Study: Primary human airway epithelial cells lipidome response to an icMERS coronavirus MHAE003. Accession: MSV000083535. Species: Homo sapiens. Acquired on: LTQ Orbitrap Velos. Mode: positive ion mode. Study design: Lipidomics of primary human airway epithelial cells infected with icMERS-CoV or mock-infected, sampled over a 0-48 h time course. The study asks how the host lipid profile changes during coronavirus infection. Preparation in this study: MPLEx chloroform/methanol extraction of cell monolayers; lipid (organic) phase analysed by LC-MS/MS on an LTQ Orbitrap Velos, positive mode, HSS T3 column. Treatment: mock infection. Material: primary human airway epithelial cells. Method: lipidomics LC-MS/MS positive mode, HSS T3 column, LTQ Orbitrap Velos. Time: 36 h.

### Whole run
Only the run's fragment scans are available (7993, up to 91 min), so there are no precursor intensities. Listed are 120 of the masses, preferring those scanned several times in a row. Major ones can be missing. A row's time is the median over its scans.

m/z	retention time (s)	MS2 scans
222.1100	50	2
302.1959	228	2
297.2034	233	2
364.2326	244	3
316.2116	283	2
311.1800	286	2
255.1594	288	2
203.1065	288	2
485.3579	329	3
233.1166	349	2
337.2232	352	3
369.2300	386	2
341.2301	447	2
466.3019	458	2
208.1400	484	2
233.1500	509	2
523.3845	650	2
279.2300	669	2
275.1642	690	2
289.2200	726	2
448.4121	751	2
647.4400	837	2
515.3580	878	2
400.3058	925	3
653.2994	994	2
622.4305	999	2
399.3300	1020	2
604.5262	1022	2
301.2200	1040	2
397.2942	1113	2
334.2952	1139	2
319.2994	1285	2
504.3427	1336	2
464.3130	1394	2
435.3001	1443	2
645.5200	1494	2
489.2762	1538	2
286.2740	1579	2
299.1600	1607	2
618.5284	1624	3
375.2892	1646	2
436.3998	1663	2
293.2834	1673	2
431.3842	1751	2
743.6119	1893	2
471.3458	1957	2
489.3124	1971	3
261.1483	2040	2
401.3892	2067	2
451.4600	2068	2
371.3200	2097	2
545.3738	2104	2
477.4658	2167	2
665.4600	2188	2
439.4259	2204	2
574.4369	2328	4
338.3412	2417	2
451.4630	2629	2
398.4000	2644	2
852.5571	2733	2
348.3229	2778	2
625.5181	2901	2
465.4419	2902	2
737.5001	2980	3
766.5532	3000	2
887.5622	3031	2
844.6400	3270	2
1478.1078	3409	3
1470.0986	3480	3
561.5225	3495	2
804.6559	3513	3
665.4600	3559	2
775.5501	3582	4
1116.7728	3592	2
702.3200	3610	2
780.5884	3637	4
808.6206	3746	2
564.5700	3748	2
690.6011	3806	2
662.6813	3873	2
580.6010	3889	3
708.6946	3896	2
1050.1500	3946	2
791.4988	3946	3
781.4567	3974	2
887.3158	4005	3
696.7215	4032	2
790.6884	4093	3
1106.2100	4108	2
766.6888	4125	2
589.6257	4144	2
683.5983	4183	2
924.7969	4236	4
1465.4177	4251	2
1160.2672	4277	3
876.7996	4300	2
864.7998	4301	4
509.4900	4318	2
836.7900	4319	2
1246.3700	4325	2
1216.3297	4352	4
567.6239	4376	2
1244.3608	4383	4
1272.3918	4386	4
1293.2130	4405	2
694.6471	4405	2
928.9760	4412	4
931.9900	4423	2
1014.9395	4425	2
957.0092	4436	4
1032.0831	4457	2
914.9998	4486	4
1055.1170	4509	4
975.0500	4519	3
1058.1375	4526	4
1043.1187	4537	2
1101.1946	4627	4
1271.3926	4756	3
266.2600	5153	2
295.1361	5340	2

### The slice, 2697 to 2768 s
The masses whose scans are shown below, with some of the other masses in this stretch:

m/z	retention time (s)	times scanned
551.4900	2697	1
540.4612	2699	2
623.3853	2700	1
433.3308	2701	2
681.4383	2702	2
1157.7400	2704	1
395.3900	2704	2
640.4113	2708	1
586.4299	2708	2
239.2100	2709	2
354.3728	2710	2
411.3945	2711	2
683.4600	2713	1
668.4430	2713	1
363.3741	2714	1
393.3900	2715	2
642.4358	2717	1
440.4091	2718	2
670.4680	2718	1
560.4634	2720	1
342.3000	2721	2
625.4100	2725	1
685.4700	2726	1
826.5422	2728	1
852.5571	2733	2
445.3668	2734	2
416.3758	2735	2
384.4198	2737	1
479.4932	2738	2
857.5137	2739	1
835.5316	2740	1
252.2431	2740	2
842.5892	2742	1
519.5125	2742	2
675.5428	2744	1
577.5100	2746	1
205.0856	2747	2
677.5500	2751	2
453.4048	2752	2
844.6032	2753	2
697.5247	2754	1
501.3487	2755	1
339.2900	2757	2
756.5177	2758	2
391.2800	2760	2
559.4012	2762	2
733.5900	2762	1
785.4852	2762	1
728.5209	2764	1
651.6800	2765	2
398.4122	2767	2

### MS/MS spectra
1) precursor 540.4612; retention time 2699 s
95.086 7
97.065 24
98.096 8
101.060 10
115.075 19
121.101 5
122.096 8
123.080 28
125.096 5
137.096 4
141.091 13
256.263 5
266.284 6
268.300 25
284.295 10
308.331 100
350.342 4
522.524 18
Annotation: The ion is C32H62NO5+. Estimated probability 0.93.
Peak formulas, by exact mass: 350.342 = C23H44NO+; 308.331 = C21H42N+; 284.295 = C18H38NO+; 268.300 = C18H38N+; 266.284 = C18H36N+; 256.263 = C16H34NO+; 141.091 = C8H13O2+; 125.096 = C8H13O+; 123.080 = C8H11O+; 122.096 = C8H12N+; 121.101 = C9H13+; 115.075 = C6H11O2+; 101.060 = C5H9O2+; 98.096 = C6H12N+; 97.065 = C6H9O+; 95.086 = C7H11+

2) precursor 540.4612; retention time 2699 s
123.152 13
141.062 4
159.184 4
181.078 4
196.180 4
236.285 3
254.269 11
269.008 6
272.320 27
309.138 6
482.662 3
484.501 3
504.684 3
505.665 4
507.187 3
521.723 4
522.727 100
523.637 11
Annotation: The ion is C32H62NO5+. This scan alone may not settle the call. Much of the strong signal is not assigned to this ion.

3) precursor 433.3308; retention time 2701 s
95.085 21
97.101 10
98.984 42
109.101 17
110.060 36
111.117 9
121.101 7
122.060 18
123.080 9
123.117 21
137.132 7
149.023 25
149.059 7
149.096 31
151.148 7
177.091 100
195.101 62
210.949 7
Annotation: Tentative composition C27H45O4+. This scan alone may not settle the call. Estimated probability 0.73.
Peak formulas, by exact mass: 195.101 = C11H15O3+; 177.091 = C11H13O2+; 151.148 = C11H19+; 149.096 = C10H13O+; 149.059 = C9H9O2+; 149.023 = C8H5O3+; 137.132 = C10H17+; 123.117 = C9H15+; 123.080 = C8H11O+; 121.101 = C9H13+; 111.117 = C8H15+; 109.101 = C8H13+; 97.101 = C7H13+; 95.085 = C7H11+

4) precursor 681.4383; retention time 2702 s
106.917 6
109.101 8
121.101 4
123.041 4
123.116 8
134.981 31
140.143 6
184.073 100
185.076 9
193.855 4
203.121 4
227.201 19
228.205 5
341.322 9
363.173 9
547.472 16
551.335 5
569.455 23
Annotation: By mass alone: 140.143 C9H18N+, 109.101 C8H13+.

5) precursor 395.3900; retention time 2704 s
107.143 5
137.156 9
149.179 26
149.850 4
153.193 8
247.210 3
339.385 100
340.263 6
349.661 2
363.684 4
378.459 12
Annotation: Tentative composition C26H51O2+. This scan alone may not settle the call. Much of the strong signal is not assigned to this ion.

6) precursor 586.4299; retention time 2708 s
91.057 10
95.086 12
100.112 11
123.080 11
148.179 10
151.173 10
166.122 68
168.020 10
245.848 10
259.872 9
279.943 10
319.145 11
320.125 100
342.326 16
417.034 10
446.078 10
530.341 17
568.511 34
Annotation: By mass alone: 100.112 C6H14N+, 95.086 C7H11+.

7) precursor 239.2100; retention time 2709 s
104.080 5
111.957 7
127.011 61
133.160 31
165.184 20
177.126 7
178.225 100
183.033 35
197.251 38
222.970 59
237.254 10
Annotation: The ion is C14H27N2O+. This scan alone may not settle the call. Much of the strong signal is not assigned to this ion.

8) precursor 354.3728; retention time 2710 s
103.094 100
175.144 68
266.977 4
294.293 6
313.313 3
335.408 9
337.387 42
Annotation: The ion is C23H48NO+. This scan alone may not settle the call. Much of the strong signal is not assigned to this ion.

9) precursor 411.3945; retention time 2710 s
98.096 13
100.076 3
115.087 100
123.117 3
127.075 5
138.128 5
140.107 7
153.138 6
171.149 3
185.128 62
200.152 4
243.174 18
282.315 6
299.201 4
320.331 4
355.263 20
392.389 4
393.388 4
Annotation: Tentative composition C25H51N2O2+. This ion alone may not settle the call. Estimated probability 0.66.
Peak formulas, by exact mass: 282.315 = C19H40N+; 185.128 = C9H17N2O2+; 153.138 = C9H17N2+; 140.107 = C8H14NO+; 138.128 = C9H16N+; 127.075 = C7H11O2+; 115.087 = C5H11N2O+; 98.096 = C6H12N+

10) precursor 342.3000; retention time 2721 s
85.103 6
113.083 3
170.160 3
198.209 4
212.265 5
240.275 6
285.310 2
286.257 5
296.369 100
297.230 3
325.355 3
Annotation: The ion is C20H40NO3+. This scan alone may not settle the call. Much of the strong signal is not assigned to this ion.

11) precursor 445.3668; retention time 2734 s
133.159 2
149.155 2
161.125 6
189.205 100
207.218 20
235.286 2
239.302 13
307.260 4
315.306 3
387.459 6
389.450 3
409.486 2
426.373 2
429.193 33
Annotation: Tentative composition C27H50NaO3+. This ion alone may not settle the call. Much of the strong signal is not assigned to this ion.

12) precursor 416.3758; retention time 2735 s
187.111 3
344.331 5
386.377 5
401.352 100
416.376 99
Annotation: Formula candidates: C24H50NO4+, score 0.35.

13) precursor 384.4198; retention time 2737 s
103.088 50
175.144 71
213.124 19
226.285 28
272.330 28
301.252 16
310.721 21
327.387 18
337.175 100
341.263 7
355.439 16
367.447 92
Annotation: Tentative composition C25H54NO+. This scan alone may not settle the call. Much of the strong signal is not assigned to this ion.

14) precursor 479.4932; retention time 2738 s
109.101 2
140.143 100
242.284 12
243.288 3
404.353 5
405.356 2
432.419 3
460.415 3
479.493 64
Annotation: By mass alone: 140.143 C9H18N+. Formula candidates: C31H63N2O+, score 0.27.

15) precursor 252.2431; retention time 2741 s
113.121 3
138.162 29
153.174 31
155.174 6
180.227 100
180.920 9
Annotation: The ion is C15H30N3+. This scan alone may not settle the call. Much of the strong signal is not assigned to this ion.

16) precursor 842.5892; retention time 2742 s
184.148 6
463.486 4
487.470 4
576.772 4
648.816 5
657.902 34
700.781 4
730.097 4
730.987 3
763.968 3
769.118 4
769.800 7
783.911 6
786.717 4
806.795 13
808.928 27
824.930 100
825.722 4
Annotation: Tentative composition C46H85NO10P+. This scan alone may not settle the call. Much of the strong signal is not assigned to this ion.

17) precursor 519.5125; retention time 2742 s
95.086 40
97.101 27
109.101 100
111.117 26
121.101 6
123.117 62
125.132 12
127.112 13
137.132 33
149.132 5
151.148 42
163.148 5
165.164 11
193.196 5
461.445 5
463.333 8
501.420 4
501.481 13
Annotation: Formula candidates: C35H67O2+, score 0.58. Under C35H67O2+: peaks explained: 193.196 C14H25+, 165.164 C12H21+, 163.148 C12H19+, 151.148 C11H19+, 149.132 C11H17+, 137.132 C10H17+, 127.112 C8H15O+, 125.132 C9H17+, 123.117 C9H15+, 121.101 C9H13+, 111.117 C8H15+, 109.101 C8H13+, 97.101 C7H13+, 95.086 C7H11+.

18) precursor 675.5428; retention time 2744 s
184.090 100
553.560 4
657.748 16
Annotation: Tentative composition C37H76N2O6P+. Estimated probability 0.51.

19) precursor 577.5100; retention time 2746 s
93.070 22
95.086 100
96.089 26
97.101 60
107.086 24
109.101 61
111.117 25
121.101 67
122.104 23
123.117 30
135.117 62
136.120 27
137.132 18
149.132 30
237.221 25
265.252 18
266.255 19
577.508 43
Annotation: By mass alone: 149.132 C11H17+, 137.132 C10H17+, 135.117 C10H15+, 123.117 C9H15+, 121.101 C9H13+, 111.117 C8H15+, 109.101 C8H13+, 107.086 C8H11+, 97.101 C7H13+, 95.086 C7H11+, 93.070 C7H9+. Formula candidates: C37H70O2P+, score 0.80.

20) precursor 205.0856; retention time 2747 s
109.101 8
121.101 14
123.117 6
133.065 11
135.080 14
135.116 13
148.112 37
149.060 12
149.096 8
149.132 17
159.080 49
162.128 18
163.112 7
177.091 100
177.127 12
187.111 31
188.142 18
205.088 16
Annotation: Tentative composition C12H13O3+. Estimated probability 0.82.
Peak formulas, by exact mass: 177.091 = C11H13O2+; 159.080 = C11H11O+; 149.096 = C10H13O+; 149.060 = C9H9O2+; 135.080 = C9H11O+; 133.065 = C9H9O+; 121.101 = C9H13+

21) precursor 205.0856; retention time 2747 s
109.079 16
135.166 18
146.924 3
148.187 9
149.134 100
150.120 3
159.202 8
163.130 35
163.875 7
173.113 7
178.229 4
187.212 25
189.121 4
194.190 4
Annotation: Tentative composition C12H13O3+. This scan alone may not settle the call. Much of the strong signal is not assigned to this ion.

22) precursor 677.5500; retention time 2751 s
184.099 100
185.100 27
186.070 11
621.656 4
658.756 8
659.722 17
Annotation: Tentative composition C45H73O4+. This scan alone may not settle the call. Much of the strong signal is not assigned to this ion.

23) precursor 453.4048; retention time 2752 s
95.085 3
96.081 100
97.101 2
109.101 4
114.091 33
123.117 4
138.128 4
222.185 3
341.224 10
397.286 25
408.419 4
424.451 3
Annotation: By mass alone: 96.081 C6H10N+. Formula candidates: C27H53N2O3+, score 0.11.

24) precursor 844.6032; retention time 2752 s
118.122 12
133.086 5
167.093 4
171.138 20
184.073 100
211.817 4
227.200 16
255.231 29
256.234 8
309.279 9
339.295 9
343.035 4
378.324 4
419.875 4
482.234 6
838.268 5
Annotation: A weak lead: PS 40:2, C46H86NO10P, [M+H]+. Estimated probability 0.50.
Peak formulas, by exact mass: 309.279 = C20H37O2+; 255.231 = C16H31O2+; 227.200 = C14H27O2+; 184.073 = C5H15NO4P+; 171.138 = C10H19O2+; 118.122 = C6H16NO+

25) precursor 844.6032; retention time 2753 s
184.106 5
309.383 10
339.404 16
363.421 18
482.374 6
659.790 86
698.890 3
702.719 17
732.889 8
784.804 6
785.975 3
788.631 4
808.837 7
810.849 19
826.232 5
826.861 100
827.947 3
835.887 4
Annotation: Tentative composition C46H87NO10P+. This scan alone may not settle the call. Much of the strong signal is not assigned to this ion.

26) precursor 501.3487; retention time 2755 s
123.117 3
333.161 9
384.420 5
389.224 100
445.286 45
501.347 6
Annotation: Likely formula C31H49O3P ([M+H]+, ion C31H50O3P+). Estimated probability 0.97. Class: Benzene and substituted derivatives.
Peak formulas, by exact mass: 501.347 = precursor; 445.286 = C27H42O3P+; 389.224 = C23H34O3P+; 333.161 = C19H26O3P+

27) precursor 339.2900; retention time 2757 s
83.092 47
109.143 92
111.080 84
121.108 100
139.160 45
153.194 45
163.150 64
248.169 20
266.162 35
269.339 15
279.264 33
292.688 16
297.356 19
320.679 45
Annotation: The ion is C21H39O3+. This scan alone may not settle the call. Much of the strong signal is not assigned to this ion.

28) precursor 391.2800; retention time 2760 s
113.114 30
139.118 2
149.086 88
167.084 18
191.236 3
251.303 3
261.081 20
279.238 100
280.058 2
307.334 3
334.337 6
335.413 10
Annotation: Tentative composition C24H39O4+. This scan alone may not settle the call. Much of the strong signal is not assigned to this ion.

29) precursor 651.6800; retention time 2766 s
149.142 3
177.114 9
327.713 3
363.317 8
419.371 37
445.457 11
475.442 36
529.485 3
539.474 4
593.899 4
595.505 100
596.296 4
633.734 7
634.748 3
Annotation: Tentative composition C42H87N2O2+. This scan alone may not settle the call. Much of the strong signal is not assigned to this ion.

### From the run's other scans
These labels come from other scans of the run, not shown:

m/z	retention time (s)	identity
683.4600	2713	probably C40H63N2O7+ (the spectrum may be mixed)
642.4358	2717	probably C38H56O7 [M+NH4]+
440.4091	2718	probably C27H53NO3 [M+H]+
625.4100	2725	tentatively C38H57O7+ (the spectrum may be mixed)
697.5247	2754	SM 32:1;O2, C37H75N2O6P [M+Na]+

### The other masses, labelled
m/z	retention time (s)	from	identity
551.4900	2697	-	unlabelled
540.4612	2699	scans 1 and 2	C32H62NO5+
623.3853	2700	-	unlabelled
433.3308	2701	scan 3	tentatively C27H45O4+
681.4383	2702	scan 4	unlabelled
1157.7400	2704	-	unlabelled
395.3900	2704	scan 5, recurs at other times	tentatively C26H51O2+ (the spectrum may be mixed) (perhaps background, or a peak's tail)
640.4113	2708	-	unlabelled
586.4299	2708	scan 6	unlabelled
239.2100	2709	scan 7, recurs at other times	probably C14H27N2O+ (the spectrum may be mixed) (perhaps background, or a peak's tail)
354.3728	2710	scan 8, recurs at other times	probably C23H48NO+ (the spectrum may be mixed) (perhaps background, or a peak's tail)
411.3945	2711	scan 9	tentatively C25H51N2O2+
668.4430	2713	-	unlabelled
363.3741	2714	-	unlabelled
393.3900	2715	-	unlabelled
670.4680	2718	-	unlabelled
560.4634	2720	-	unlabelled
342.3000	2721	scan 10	probably C20H40NO3+ (the spectrum may be mixed)
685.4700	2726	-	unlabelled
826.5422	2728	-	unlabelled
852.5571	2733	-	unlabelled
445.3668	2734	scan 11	tentatively C27H50NaO3+ (the spectrum may be mixed)
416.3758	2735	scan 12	unlabelled
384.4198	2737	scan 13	tentatively C25H54NO+ (the spectrum may be mixed)
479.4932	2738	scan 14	unlabelled
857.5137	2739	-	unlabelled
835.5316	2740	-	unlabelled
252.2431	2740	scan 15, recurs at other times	probably C15H30N3+ (the spectrum may be mixed) (perhaps background, or a peak's tail)
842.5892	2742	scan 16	tentatively C46H85NO10P+ (the spectrum may be mixed)
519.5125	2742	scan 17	unlabelled
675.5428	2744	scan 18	tentatively C37H76N2O6P+
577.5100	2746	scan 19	unlabelled
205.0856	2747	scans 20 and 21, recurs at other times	tentatively C12H13O3+ (perhaps background, or a peak's tail)
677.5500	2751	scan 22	tentatively C45H73O4+ (the spectrum may be mixed)
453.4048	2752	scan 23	unlabelled
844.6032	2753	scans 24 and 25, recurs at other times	tentatively PS 40:2, C46H86NO10P [M+H]+ (perhaps background, or a peak's tail)
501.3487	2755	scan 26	probably C31H49O3P [M+H]+
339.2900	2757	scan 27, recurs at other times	probably C21H39O3+ (the spectrum may be mixed) (perhaps background, or a peak's tail)
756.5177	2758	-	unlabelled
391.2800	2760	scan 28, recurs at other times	tentatively C24H39O4+ (the spectrum may be mixed) (perhaps background, or a peak's tail)
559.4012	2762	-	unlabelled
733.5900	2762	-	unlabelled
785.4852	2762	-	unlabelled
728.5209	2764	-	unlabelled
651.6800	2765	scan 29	tentatively C42H87N2O2+ (the spectrum may be mixed)
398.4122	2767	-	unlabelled